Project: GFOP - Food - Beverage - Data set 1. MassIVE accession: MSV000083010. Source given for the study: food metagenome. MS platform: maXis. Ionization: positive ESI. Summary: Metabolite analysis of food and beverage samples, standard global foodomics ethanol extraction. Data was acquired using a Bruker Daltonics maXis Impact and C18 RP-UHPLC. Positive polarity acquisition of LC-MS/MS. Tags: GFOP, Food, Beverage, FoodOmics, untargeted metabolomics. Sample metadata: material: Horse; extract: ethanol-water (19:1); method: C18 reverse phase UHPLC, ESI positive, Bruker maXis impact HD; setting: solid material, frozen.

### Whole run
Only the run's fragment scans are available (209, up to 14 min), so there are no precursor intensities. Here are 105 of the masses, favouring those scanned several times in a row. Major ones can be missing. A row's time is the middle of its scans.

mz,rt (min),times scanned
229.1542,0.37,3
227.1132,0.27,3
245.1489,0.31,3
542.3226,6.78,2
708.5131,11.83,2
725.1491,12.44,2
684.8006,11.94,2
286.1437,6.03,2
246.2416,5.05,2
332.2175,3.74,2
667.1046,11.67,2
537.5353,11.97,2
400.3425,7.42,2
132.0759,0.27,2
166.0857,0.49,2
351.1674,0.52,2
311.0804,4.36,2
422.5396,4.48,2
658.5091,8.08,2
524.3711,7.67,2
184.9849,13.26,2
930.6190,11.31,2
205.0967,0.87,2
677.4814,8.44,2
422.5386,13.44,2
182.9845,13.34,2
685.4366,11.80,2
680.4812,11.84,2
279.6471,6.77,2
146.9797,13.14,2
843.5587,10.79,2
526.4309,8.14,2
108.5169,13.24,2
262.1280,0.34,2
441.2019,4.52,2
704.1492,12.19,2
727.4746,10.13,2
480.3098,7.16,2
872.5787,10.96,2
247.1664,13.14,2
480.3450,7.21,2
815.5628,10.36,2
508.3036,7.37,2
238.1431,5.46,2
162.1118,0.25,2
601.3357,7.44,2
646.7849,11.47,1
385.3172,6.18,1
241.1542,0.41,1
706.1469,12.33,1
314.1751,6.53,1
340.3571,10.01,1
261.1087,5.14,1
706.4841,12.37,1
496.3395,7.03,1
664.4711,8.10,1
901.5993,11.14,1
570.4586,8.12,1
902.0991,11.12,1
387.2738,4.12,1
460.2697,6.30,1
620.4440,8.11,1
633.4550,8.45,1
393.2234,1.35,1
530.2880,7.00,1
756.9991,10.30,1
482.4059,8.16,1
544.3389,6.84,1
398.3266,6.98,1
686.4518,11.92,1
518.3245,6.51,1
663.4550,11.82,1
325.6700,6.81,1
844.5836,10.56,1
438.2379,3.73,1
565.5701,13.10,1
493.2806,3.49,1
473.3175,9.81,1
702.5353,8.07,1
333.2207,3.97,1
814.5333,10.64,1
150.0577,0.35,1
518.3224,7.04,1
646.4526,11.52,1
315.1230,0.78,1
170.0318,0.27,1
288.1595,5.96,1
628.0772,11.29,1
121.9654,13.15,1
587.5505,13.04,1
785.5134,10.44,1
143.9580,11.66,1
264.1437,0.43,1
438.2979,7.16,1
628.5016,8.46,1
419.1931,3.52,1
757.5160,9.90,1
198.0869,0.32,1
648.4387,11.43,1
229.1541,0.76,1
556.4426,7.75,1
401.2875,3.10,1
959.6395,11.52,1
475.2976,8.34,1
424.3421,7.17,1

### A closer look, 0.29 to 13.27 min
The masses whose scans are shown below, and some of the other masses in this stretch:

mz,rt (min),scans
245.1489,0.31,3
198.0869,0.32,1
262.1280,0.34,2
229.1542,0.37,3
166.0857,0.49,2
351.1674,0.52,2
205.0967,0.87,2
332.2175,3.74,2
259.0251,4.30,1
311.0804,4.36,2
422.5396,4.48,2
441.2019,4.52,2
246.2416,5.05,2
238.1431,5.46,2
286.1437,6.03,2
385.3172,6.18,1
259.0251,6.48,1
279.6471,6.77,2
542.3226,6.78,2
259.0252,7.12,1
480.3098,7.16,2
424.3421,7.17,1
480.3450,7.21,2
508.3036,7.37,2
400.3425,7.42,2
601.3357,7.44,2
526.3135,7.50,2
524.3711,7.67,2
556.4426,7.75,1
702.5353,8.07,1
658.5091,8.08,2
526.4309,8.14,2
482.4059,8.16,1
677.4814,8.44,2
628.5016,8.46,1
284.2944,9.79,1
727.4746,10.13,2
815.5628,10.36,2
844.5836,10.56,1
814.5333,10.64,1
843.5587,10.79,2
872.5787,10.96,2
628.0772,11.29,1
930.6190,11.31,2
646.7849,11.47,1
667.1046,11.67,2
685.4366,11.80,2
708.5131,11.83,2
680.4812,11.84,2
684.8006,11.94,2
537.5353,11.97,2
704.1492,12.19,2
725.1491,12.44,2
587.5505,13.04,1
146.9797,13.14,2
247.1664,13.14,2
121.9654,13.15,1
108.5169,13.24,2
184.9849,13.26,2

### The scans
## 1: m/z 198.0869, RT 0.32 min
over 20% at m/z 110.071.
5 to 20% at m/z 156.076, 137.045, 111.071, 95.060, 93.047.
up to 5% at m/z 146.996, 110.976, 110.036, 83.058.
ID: Likely formula C8H11N3O3 ([M+H]+, ion C8H12N3O3+).
Ranked candidates for C8H11N3O3 [M+H]+: N-Acetylhistidine, CC(=O)NC(Cc1cnc[nH]1)C(=O)O (0.30); 2-acetamido-3-(1H-imidazol-2-yl)propanoic acid, CC(=O)NC(Cc1ncc[nH]1)C(=O)O (in silico) (0.04); not listed (0.66)
Fragment ions: 156.076 C6H10N3O2+ (C2H2O lost); 110.071 C5H8N3+ (C3H4O3 lost); 95.060 C5H7N2+ (C3H5NO3 lost)

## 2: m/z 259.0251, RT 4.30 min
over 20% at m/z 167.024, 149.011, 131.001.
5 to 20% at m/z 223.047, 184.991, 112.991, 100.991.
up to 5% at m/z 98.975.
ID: Likely metal adduct ion.

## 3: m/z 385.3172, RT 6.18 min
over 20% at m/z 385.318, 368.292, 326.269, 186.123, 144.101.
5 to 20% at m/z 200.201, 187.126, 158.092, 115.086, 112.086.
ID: Likely Ethyl lauroyl arginate, CCCCCCCCCCCC(=O)NC(CCCN=C(N)N)C(=O)OCC or a close isomer (C20H40N4O3, [M+H]+).
Fragment ions: 385.318 precursor; 368.292 C20H38N3O3+ (NH3 lost); 326.269 C19H36NO3+ (CH5N3 lost); 200.201 C12H26NO+ (C8H15N3O2 lost); 186.123 C8H16N3O2+ (C12H25NO lost); 158.092 C6H12N3O2+; 144.101 C7H14NO2+; 115.086 C5H11N2O+; 112.086 C5H10N3+

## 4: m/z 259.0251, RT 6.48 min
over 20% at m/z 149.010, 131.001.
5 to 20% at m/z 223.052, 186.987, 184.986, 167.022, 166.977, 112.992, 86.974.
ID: Likely metal adduct ion.

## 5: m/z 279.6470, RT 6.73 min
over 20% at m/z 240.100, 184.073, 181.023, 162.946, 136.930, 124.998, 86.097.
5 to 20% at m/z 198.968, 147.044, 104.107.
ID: Formula: undetermined. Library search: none.

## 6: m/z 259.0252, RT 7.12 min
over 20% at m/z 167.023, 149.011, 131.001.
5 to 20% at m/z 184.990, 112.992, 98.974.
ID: Likely metal adduct ion.

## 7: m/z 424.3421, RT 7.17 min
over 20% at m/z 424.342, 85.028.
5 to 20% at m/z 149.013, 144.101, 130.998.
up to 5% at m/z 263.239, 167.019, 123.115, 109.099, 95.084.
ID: Ion formula C25H46NO4+; adduct and structure open. Likely class: Fatty Acyls. This scan alone may not settle the call.
Fragment ions: 424.342 precursor; 144.101 C7H14NO2+; 85.028 C4H5O2+

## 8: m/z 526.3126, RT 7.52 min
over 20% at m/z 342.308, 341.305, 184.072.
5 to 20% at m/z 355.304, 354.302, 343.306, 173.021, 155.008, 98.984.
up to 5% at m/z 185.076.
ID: A weak lead: LPS 18:0, C24H48NO9P, [M+H]+.
Fragment ions: 341.305 C21H41O3+ (C3H8NO6P lost); 184.072 C5H15NO4P+; 173.021 C3H10O6P+; 98.984 H4O4P+

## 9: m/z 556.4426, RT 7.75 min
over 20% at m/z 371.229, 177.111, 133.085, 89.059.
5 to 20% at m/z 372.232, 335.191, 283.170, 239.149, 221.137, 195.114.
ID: Likely Octaethylene glycol monododecyl ether, CCCCCCCCCCCCOCCOCCOCCOCCOCCOCCOCCOCCO or a close isomer (C28H58O9, [M+NH4]+).
Fragment ions: 239.149 C10H23O6+; 221.137 C10H21O5+; 177.111 C8H17O4+; 133.085 C6H13O3+; 89.059 C4H9O2+

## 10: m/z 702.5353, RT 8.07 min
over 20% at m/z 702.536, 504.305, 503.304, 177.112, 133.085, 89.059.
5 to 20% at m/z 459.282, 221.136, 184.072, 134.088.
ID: Tentative composition C35H76NO12+.
Ranked candidates for C35H72O12 [M+NH4]+: CCCCCCCCCCCCCOCCOCCOCCOCCOCCOCCOCCOCCOCCOCCOCCO (0.26); CCCCCCCCCCCC(C)OCCOCCOCCOCCOCCOCCOCCOCCOCCOCCOCCO (in silico) (0.04); not listed (0.70)
Fragment ions: 702.536 precursor; 503.304 C22H47O12+ (C13H29N lost); 221.136 C10H21O5+; 177.112 C8H17O4+; 133.085 C6H13O3+; 89.059 C4H9O2+

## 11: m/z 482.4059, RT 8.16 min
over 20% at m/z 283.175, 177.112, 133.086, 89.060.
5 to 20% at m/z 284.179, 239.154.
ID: Likely formula C25H52O7 ([M+NH4]+, ion C25H56NO7+).
Ranked candidates for C25H52O7 [M+NH4]+: CCCCCCCCCCCCCOCCOCCOCCOCCOCCOCCO (0.27); CCCCCCCCCCCC(C)OCCOCCOCCOCCOCCOCCO (in silico) (0.08); not listed (0.65)
Fragment ions: 283.175 C12H27O7+ (C13H29N lost)

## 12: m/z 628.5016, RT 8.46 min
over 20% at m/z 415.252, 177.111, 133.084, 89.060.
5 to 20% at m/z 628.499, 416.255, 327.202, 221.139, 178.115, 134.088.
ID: Likely formula C32H66O10 ([M+NH4]+, ion C32H70NO10+).
Ranked candidates for C32H66O10 [M+NH4]+: CCCCCCCCCCCCCCOCCOCCOCCOCCOCCOCCOCCOCCOCCO (0.29); CCCCCCCCCCCCC(C)OCCOCCOCCOCCOCCOCCOCCOCCOCCO (in silico) (0.04); not listed (0.67)
Fragment ions: 628.499 precursor; 415.252 C18H39O10+; 221.139 C10H21O5+; 177.111 C8H17O4+; 133.084 C6H13O3+; 89.060 C4H9O2+

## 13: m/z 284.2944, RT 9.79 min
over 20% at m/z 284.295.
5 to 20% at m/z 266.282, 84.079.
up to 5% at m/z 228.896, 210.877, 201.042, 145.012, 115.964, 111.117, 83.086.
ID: Likely formula C18H37NO ([M+H]+, ion C18H38NO+).

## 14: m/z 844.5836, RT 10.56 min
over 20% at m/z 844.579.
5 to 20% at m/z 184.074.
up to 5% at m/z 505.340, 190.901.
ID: Tentative composition C49H83NO8P+.
Fragment ions: 844.579 precursor; 505.340 C30H50O4P+

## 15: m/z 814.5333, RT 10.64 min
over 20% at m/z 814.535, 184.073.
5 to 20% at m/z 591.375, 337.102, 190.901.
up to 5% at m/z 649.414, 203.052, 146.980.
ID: Tentative composition C45H78NNaO8P+. This ion alone may not settle the call.
Fragment ions: 814.535 precursor; 649.414 C35H63NaO7P+ (C10H15NO lost)

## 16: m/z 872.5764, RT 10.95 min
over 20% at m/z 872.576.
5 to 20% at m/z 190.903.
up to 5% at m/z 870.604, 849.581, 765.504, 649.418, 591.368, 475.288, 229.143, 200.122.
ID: Tentative composition C50H83NO9P+. This scan alone may not settle the call.

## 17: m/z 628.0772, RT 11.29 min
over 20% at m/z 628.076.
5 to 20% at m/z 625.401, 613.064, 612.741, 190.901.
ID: Likely inorganic or metal-containing ion. This scan alone may not settle the call.

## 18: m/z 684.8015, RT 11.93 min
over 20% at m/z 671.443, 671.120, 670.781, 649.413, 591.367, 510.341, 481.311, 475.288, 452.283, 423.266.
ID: Likely inorganic or metal-containing ion. This scan alone may not settle the call.

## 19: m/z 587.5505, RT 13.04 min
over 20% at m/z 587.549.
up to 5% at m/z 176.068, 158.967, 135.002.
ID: Ion formula C36H72N2NaO2+; adduct and structure open. This ion alone may not settle the call.

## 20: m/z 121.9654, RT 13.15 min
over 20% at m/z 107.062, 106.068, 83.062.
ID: Likely inorganic or metal-containing ion. This scan alone may not settle the call.

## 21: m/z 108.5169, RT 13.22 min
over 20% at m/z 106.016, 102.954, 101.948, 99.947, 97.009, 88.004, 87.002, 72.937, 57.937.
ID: Likely inorganic or metal-containing ion. This scan alone may not settle the call.

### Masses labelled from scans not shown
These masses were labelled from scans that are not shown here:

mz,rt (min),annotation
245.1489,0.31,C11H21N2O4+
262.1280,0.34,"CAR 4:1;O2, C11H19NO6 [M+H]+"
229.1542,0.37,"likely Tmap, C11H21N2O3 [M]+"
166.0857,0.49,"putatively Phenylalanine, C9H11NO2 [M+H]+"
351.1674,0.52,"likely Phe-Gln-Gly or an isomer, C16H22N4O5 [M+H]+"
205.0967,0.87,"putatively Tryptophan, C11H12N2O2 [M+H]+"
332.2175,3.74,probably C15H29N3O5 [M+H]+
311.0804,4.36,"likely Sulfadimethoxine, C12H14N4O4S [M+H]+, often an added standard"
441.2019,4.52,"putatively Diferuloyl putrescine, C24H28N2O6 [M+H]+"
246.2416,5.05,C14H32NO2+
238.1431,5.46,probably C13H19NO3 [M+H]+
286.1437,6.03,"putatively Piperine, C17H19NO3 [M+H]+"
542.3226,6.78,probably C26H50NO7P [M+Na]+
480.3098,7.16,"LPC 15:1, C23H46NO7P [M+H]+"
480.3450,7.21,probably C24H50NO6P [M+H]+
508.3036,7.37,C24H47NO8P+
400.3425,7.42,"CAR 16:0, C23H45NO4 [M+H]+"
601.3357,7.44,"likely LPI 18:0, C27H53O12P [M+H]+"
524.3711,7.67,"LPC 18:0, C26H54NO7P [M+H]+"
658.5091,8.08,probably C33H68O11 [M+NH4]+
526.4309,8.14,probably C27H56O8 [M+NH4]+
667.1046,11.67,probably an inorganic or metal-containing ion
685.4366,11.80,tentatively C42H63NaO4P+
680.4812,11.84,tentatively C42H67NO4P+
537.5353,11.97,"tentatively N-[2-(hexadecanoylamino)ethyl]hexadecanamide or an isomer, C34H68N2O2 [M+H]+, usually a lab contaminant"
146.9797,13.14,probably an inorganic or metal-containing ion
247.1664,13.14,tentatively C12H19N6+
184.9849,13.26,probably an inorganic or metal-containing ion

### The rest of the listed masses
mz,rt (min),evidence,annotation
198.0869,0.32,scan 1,probably C8H11N3O3 [M+H]+
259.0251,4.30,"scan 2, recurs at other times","probably a metal adduct ion (perhaps background, or a peak's tail)"
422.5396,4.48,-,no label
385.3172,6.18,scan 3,"likely Ethyl lauroyl arginate or an isomer, C20H40N4O3 [M+H]+"
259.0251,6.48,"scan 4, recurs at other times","probably a metal adduct ion (perhaps background, or a peak's tail)"
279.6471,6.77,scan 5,no label
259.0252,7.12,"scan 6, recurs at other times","probably a metal adduct ion (perhaps background, or a peak's tail)"
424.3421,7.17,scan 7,probably C25H46NO4+
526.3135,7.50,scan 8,"tentatively LPS 18:0, C24H48NO9P [M+H]+"
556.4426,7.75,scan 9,"likely Octaethylene glycol monododecyl ether or an isomer, C28H58O9 [M+NH4]+, usually a lab contaminant"
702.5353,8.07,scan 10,tentatively C35H76NO12+
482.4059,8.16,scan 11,probably C25H52O7 [M+NH4]+
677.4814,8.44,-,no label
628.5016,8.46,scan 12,probably C32H66O10 [M+NH4]+
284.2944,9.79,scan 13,probably C18H37NO [M+H]+
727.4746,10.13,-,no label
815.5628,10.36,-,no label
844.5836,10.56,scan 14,tentatively C49H83NO8P+
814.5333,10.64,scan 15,tentatively C45H78NNaO8P+
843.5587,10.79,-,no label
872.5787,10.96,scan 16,tentatively C50H83NO9P+
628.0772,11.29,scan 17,probably an inorganic or metal-containing ion
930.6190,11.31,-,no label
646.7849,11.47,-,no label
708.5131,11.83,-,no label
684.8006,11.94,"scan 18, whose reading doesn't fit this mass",no label
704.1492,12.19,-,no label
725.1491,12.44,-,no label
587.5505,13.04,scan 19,probably C36H72N2NaO2+
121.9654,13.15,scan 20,probably an inorganic or metal-containing ion
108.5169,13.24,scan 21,probably an inorganic or metal-containing ion